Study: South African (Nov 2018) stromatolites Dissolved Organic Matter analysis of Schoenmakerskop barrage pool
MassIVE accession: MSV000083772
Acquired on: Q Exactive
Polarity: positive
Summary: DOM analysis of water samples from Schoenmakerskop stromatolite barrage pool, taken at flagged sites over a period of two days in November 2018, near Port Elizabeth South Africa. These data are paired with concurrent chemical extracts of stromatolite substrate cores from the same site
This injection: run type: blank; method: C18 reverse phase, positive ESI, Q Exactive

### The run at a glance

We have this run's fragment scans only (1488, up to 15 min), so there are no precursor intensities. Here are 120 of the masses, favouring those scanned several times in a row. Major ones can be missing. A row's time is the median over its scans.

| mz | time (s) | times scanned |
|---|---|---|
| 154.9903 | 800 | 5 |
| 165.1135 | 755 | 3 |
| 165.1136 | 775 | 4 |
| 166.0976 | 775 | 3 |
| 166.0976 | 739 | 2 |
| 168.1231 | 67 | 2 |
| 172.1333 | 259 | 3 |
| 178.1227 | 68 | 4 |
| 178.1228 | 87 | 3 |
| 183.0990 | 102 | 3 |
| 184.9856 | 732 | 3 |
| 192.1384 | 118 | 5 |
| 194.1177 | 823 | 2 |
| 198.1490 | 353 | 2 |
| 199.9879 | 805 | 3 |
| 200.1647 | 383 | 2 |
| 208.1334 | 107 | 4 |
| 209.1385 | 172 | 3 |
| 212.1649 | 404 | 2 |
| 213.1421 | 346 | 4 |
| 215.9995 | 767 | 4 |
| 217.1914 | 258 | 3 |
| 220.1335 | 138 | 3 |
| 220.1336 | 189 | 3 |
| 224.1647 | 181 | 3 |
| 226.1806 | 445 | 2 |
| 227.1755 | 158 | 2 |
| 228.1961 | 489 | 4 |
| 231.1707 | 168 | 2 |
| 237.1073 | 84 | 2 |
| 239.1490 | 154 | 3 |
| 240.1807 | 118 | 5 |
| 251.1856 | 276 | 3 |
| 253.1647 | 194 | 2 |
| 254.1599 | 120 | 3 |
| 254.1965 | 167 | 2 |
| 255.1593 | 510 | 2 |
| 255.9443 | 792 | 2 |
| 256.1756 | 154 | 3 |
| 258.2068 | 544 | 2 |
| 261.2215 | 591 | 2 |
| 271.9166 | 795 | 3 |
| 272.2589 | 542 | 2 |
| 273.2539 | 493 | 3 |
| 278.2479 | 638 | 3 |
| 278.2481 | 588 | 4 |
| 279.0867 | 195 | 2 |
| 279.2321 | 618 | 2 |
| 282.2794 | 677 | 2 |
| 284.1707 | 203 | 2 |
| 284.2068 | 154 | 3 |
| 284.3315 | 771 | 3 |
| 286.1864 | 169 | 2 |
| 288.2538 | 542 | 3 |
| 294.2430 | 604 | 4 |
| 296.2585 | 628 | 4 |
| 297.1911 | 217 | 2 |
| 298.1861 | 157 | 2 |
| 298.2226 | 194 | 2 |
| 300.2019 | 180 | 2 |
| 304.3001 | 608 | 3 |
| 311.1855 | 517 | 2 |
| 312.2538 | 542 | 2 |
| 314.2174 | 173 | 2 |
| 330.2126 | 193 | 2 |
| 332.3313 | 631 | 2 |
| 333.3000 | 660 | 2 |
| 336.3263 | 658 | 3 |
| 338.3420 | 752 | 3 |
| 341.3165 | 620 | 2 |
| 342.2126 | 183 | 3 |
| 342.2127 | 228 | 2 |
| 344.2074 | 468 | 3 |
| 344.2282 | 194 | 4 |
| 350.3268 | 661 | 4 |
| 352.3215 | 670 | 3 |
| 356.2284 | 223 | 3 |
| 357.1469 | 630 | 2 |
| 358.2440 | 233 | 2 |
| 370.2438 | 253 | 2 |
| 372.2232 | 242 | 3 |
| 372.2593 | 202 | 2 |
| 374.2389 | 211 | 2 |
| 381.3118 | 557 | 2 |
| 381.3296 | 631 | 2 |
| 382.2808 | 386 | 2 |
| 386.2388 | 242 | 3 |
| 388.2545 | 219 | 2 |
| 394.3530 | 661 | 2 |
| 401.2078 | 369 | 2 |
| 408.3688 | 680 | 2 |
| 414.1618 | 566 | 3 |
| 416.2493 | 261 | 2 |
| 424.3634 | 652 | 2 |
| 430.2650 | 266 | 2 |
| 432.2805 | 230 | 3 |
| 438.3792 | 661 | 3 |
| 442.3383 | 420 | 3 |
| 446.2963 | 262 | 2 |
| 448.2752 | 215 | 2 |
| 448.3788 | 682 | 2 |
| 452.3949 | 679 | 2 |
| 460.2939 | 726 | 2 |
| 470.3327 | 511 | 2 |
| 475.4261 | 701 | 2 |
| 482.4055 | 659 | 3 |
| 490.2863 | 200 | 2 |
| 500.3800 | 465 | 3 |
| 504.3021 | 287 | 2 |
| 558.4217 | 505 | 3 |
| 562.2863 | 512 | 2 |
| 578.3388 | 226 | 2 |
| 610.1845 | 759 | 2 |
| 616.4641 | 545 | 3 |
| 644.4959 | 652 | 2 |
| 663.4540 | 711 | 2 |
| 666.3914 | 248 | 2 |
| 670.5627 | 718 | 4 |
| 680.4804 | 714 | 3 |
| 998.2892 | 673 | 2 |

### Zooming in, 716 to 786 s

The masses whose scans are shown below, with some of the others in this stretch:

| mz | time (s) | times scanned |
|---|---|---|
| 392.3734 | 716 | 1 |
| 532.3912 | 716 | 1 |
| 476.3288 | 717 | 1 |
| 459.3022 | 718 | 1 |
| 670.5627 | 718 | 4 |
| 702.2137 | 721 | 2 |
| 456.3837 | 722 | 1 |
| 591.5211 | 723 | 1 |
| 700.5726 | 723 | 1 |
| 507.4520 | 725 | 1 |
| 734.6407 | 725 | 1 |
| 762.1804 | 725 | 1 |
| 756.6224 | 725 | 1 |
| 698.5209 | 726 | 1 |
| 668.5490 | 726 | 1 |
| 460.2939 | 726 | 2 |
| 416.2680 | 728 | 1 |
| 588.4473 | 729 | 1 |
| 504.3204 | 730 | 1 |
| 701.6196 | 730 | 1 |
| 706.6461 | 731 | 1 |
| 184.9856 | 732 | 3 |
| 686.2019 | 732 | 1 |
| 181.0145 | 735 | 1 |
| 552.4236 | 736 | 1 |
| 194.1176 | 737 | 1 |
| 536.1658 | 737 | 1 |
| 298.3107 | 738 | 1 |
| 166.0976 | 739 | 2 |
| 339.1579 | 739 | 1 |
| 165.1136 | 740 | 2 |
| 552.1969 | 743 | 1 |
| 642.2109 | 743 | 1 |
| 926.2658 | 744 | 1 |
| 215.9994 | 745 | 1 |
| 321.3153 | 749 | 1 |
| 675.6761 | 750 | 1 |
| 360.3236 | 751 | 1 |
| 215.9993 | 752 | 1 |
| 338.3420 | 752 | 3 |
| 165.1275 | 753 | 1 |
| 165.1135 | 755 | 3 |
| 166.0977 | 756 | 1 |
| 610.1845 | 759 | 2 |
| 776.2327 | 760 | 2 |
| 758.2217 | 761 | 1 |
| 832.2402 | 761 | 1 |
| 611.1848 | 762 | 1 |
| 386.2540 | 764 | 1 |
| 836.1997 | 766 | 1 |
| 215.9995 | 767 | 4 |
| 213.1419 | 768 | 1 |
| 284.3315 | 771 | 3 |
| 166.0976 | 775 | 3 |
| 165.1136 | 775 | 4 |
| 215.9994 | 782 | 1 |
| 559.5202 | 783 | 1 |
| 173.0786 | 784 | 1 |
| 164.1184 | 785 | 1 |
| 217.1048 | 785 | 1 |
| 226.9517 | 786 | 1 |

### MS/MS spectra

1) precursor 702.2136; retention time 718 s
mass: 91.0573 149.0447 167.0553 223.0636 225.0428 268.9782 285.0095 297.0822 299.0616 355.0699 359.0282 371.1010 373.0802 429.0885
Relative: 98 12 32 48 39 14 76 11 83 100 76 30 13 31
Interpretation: Reads as siloxane background ion.

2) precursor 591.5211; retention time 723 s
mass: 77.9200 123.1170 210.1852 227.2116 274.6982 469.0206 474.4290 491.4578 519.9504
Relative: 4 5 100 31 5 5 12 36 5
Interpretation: Tentative composition C35H67N4O3+.
Fragment ions:
  m/z 123.1170 C9H15+
  m/z 210.1852 C13H24NO+
  m/z 227.2116 C13H27N2O+
  m/z 474.4290 C29H54N4O+•
  m/z 491.4578 C31H59N2O2+ (C4H8N2O lost)

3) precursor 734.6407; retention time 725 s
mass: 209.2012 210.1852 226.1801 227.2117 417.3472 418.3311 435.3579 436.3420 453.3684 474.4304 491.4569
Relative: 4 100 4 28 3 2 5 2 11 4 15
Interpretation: Ranked ion formulas (unconfirmed): C44H84N3O5+, score 0.40.

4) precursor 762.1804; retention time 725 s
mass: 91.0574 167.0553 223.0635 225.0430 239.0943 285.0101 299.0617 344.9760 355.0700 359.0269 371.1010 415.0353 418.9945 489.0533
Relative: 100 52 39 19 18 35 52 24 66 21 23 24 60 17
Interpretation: Reads as siloxane background ion.

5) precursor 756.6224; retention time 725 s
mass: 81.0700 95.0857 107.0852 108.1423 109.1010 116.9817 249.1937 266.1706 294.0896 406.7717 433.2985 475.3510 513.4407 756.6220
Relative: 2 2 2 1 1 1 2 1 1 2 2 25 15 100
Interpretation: By mass alone: 109.1010 C8H13+, 107.0852 C8H11+, 95.0857 C7H11+, 81.0700 C6H9+.

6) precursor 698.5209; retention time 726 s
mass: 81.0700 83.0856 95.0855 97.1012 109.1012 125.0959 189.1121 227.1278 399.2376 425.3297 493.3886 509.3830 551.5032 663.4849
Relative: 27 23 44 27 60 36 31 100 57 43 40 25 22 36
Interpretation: Tentative composition C39H72NO9+.
Fragment ions:
  m/z 81.0700 C6H9+
  m/z 83.0856 C6H11+
  m/z 95.0855 C7H11+
  m/z 97.1012 C7H13+
  m/z 109.1012 C8H13+
  m/z 125.0959 C8H13O+
  m/z 189.1121 C9H17O4+
  m/z 227.1278 C12H19O4+
  m/z 399.2376 C21H35O7+
  m/z 493.3886 C30H53O5+
  m/z 509.3830 C30H53O6+ (C9H19NO3 lost)
  m/z 551.5032 C35H67O4+ (C4H5NO5 lost)
  m/z 663.4849 C39H67O8+ (H2O + NH3 lost)

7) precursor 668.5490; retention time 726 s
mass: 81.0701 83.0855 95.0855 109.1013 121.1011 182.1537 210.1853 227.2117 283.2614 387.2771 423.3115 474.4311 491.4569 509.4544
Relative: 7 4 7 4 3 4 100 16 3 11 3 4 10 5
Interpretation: By mass alone: 95.0855 C7H11+, 81.0701 C6H9+.

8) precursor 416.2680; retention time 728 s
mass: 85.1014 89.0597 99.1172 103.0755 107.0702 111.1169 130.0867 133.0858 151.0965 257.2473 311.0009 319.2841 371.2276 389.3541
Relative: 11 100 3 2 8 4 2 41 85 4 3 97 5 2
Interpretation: [M+NH4]+ of C18H38O7S; a weak lead is 2-[2-(2-dodecoxyethoxy)ethoxy]ethyl hydrogen sulfate, CCCCCCCCCCCCOCCOCCOCCOS(=O)(=O)O or something close to it. Class: Organic sulfuric acids and derivatives.
Fragment ions:
  m/z 85.1014 C6H13+
  m/z 89.0597 C4H9O2+
  m/z 107.0702 C4H11O3+
  m/z 133.0858 C6H13O3+
  m/z 151.0965 C6H15O4+
  m/z 319.2841 C18H39O4+ (H3NO3S lost)

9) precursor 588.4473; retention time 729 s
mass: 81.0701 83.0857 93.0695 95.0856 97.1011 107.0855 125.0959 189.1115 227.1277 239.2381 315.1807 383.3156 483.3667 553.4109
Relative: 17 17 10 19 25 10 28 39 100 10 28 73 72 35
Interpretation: Tentative composition C32H62NO8+.
Fragment ions:
  m/z 81.0701 C6H9+
  m/z 83.0857 C6H11+
  m/z 93.0695 C7H9+
  m/z 95.0856 C7H11+
  m/z 97.1011 C7H13+
  m/z 107.0855 C8H11+
  m/z 125.0959 C8H13O+
  m/z 189.1115 C9H17O4+
  m/z 227.1277 C12H19O4+
  m/z 315.1807 C16H27O6+
  m/z 383.3156 C23H43O4+
  m/z 483.3667 C28H51O6+ (C4H11NO2 lost)
  m/z 553.4109 C32H57O7+ (H2O + NH3 lost)

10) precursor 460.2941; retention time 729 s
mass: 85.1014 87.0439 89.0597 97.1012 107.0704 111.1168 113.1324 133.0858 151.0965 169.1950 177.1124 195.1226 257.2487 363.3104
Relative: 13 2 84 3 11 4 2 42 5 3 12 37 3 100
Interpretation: Likely CCCCCCCCCCCCOCCOCCOCCOCCOS(=O)(=O)O or a close isomer (C20H42O8S, [M+NH4]+). Class: Organic sulfuric acids and derivatives.
Fragment ions:
  m/z 85.1014 C6H13+
  m/z 89.0597 C4H9O2+
  m/z 107.0704 C4H11O3+
  m/z 111.1168 C8H15+
  m/z 133.0858 C6H13O3+
  m/z 151.0965 C6H15O4+
  m/z 177.1124 C8H17O4+
  m/z 195.1226 C8H19O5+
  m/z 363.3104 C20H43O5+ (H3NO3S lost)

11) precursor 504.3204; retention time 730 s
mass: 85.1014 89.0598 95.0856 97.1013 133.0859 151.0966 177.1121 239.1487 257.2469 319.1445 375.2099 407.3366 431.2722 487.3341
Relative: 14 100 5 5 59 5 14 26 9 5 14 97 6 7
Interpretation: Likely C12-alkyl-5-ethoxy-sulfate, CCCCCCCCCCCCOCCOCCOCCOCCOCCOS(=O)(=O)O or a close isomer (C22H46O9S, [M+NH4]+). Class: Organic sulfuric acids and derivatives.
Fragment ions:
  m/z 85.1014 C6H13+
  m/z 89.0598 C4H9O2+
  m/z 95.0856 C7H11+
  m/z 97.1013 C7H13+
  m/z 133.0859 C6H13O3+
  m/z 151.0966 C6H15O4+
  m/z 177.1121 C8H17O4+
  m/z 239.1487 C10H23O6+
  m/z 257.2469 C16H33O2+
  m/z 407.3366 C22H47O6+ (H3NO3S lost)

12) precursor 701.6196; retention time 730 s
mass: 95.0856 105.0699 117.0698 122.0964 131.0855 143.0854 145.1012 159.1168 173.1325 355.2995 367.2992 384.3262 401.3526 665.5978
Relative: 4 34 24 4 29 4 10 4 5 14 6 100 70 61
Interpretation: [M+H]+ of C44H80N2O4; a weak lead is CCCCCCC(O)CCCCCCCCCCC(=O)NCc1cccc(CNC(=O)CCCCCCCCCCC(O)CCCCCC)c1 or something close to it. Class: Fatty Acyls.
Fragment ions:
  m/z 105.0699 C8H9+
  m/z 117.0698 C9H9+
  m/z 122.0964 C8H12N+
  m/z 131.0855 C10H11+
  m/z 143.0854 C11H11+
  m/z 145.1012 C11H13+
  m/z 173.1325 C13H17+
  m/z 355.2995 C25H39O+
  m/z 367.2992 C26H39O+
  m/z 384.3262 C26H42NO+
  m/z 401.3526 C26H45N2O+
  m/z 665.5978 C44H77N2O2+ (2 H2O lost)

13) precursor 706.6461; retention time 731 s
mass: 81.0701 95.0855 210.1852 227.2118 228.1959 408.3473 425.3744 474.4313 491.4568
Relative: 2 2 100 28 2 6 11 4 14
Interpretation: Ranked ion formulas (unconfirmed): C43H84N3O4+, score 0.41.

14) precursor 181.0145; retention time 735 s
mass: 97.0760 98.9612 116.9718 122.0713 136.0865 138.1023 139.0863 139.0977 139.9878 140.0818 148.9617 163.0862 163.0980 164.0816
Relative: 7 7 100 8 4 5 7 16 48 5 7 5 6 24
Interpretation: Unassigned.

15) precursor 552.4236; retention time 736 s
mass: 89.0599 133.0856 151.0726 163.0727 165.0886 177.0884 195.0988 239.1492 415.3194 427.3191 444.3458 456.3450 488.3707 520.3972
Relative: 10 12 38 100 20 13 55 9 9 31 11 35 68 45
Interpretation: Losses from the precursor: CH4O to 520.3972. By mass alone: 133.0856 C6H13O3+, 89.0599 C4H9O2+.

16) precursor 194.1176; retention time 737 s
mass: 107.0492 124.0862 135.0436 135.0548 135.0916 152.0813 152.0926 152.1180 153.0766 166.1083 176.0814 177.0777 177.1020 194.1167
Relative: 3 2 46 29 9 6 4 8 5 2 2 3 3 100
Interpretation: Tentative composition C11H16NO2+.

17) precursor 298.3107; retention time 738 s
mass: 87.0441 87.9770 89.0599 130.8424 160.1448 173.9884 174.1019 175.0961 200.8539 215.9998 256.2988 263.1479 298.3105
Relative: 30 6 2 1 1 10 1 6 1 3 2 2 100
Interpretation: The ion is C19H40NO+.

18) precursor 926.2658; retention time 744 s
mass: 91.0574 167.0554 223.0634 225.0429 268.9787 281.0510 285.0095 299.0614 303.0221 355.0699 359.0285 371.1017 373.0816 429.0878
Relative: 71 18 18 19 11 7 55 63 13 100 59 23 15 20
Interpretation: Reads as siloxane background ion.

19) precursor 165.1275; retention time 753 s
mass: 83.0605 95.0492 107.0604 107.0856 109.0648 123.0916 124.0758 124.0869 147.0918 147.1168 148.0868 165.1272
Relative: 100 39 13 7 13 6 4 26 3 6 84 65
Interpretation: Tentative composition C11H17O+. The call may need more than this one scan.

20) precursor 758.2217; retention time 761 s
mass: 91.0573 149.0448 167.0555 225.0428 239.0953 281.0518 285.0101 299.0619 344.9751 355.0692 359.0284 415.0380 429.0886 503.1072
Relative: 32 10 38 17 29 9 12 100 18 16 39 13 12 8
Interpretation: Reads as siloxane background ion.

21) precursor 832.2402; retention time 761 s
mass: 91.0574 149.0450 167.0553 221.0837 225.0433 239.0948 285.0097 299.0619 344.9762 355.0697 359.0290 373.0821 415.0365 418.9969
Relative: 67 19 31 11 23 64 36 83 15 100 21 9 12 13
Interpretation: Reads as siloxane background ion.

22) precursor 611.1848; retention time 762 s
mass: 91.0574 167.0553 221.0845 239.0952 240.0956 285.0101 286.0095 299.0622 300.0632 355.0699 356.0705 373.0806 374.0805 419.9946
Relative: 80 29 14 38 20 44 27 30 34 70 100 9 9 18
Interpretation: Reads as siloxane background ion.

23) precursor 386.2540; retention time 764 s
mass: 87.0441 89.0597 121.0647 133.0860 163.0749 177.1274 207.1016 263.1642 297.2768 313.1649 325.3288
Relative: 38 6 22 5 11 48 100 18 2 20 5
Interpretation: Likely Cc1cc(CCC(=O)OCCOCCOCCO)cc(C(C)(C)C)c1O (C20H32O6, [M+NH4]+). Class: Benzene and substituted derivatives.
Fragment ions:
  m/z 87.0441 C4H7O2+
  m/z 89.0597 C4H9O2+ (*CCOCCO)
  m/z 121.0647 C8H9O+
  m/z 133.0860 C6H13O3+ (*CCOCCOCCO)
  m/z 163.0749 C10H11O2+
  m/z 177.1274 C12H17O+ (*Cc1cc(C)c(O)c(C(C)(C)C)c1)
  m/z 207.1016 C12H15O3+
  m/z 313.1649 C16H25O6+ (*c1cc(CCC(=O)OCCOCCOCCO)cc(C)c1O)
Possible structures for C20H32O6 [M+NH4]+ (probability):
  Cc1cc(CCC(=O)OCCOCCOCCO)cc(C(C)(C)C)c1O 0.80
  none of these 0.20

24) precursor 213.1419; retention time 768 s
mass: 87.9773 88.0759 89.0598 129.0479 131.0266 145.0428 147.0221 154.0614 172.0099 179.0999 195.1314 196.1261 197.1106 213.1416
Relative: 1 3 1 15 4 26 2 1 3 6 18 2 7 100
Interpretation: Losses from the precursor: H2O to 195.1314.

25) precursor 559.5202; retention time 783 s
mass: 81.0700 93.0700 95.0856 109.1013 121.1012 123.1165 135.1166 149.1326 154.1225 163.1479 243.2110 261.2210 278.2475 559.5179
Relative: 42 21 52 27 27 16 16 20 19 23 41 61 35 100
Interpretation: Ranked ion formulas (unconfirmed): C36H67N2O2+, score 0.64. If right, neutral C36H66N2O2, [M+H]+. Assuming C36H67N2O2+: assigned product ions: 278.2475 C18H32NO+, 261.2210 C18H29O+, 243.2110 C18H27+, 163.1479 C12H19+, 154.1225 C9H16NO+, 149.1326 C11H17+, 135.1166 C10H15+, 123.1165 C9H15+, 121.1012 C9H13+, 109.1013 C8H13+, 95.0856 C7H11+, 93.0700 C7H9+, 81.0700 C6H9+.

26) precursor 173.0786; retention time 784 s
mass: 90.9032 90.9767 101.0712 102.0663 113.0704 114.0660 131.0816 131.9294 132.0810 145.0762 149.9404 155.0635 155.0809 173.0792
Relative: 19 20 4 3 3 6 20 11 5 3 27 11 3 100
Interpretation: By mass alone: 131.0816 C5H11N2O2+, 114.0660 C4H8N3O+, 102.0663 C3H8N3O+, 101.0712 C4H9N2O+.

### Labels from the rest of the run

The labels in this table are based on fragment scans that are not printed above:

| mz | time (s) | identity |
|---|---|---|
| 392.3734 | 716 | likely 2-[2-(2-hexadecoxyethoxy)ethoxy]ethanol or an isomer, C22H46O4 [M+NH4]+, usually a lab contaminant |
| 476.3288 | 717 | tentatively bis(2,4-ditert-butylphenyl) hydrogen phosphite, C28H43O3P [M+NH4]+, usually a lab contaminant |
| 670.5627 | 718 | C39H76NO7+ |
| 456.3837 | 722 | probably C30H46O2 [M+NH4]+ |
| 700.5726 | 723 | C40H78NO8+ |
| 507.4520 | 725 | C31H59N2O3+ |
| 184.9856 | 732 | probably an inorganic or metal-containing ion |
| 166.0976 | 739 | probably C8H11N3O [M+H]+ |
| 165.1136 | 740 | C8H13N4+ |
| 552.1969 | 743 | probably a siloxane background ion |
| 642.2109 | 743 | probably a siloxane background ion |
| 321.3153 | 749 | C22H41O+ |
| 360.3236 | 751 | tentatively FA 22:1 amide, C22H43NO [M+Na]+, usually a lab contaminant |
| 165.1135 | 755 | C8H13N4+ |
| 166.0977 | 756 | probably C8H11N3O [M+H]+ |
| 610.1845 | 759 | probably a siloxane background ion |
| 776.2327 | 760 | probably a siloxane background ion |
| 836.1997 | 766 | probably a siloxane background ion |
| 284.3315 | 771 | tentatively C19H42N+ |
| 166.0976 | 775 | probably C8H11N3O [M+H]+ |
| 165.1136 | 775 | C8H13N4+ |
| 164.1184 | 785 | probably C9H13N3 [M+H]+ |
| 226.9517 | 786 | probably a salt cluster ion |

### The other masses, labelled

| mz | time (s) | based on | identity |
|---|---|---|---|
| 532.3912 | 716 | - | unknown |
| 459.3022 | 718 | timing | probably [M+H]+ of the molecule that gives 476.3288 (C28H43O3P), usually a lab contaminant |
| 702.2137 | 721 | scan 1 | probably a siloxane background ion |
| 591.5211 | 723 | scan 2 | tentatively C35H67N4O3+ |
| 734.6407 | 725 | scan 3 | unknown |
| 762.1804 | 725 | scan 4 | probably a siloxane background ion |
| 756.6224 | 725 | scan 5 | unknown |
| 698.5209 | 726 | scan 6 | tentatively C39H72NO9+ |
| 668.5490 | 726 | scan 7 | unknown |
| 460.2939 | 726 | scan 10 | likely CCCCCCCCCCCCOCCOCCOCCOCCOS(=O)(=O)O or an isomer, C20H42O8S [M+NH4]+, usually a lab contaminant |
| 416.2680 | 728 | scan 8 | tentatively 2-[2-(2-dodecoxyethoxy)ethoxy]ethyl hydrogen sulfate or an isomer, C18H38O7S [M+NH4]+, usually a lab contaminant |
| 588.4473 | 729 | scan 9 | tentatively C32H62NO8+ |
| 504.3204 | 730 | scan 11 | likely C12-alkyl-5-ethoxy-sulfate or an isomer, C22H46O9S [M+NH4]+, usually a lab contaminant |
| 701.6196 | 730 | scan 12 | tentatively CCCCCCC(O)CCCCCCCCCCC(=O)NCc1cccc(CNC(=O)CCCCCCCCCCC(O)CCCCCC)c1 or an isomer, C44H80N2O4 [M+H]+, usually a lab contaminant |
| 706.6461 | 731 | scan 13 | unknown |
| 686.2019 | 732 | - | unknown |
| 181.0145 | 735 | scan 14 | unknown |
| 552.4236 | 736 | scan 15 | unknown |
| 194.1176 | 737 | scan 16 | tentatively C11H16NO2+ |
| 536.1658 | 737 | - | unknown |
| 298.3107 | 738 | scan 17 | probably C19H40NO+ |
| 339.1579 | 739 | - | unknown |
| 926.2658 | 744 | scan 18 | probably a siloxane background ion |
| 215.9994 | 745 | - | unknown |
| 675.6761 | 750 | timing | probably [2M+H]+ of the molecule that gives 360.3236 (tentatively FA 22:1 amide), usually a lab contaminant |
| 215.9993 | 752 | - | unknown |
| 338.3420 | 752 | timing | probably [M+H]+ of the molecule that gives 360.3236 (tentatively FA 22:1 amide), usually a lab contaminant |
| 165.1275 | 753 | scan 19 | tentatively C11H17O+ |
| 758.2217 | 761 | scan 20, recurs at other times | probably a siloxane background ion (perhaps background, or a peak's tail) |
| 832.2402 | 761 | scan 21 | probably a siloxane background ion |
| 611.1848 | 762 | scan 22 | probably a siloxane background ion |
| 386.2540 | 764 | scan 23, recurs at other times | likely Cc1cc(CCC(=O)OCCOCCOCCO)cc(C(C)(C)C)c1O, C20H32O6 [M+NH4]+, usually a lab contaminant (perhaps background, or a peak's tail) |
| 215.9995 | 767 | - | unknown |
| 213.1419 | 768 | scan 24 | unknown |
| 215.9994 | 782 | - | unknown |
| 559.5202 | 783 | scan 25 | unknown |
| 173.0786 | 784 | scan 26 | unknown |
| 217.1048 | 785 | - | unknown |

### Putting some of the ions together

- At 717 s, 2 masses probably come from one molecule, tentatively bis(2,4-ditert-butylphenyl) hydrogen phosphite (C28H43O3P), usually a lab contaminant: 476.3288 [M+NH4]+ and 459.3022 [M+H]+.
- At 751 s, 3 masses probably come from one molecule, tentatively FA 22:1 amide (C22H43NO), usually a lab contaminant: 360.3236 [M+Na]+, 338.3420 [M+H]+ and 675.6761 [2M+H]+.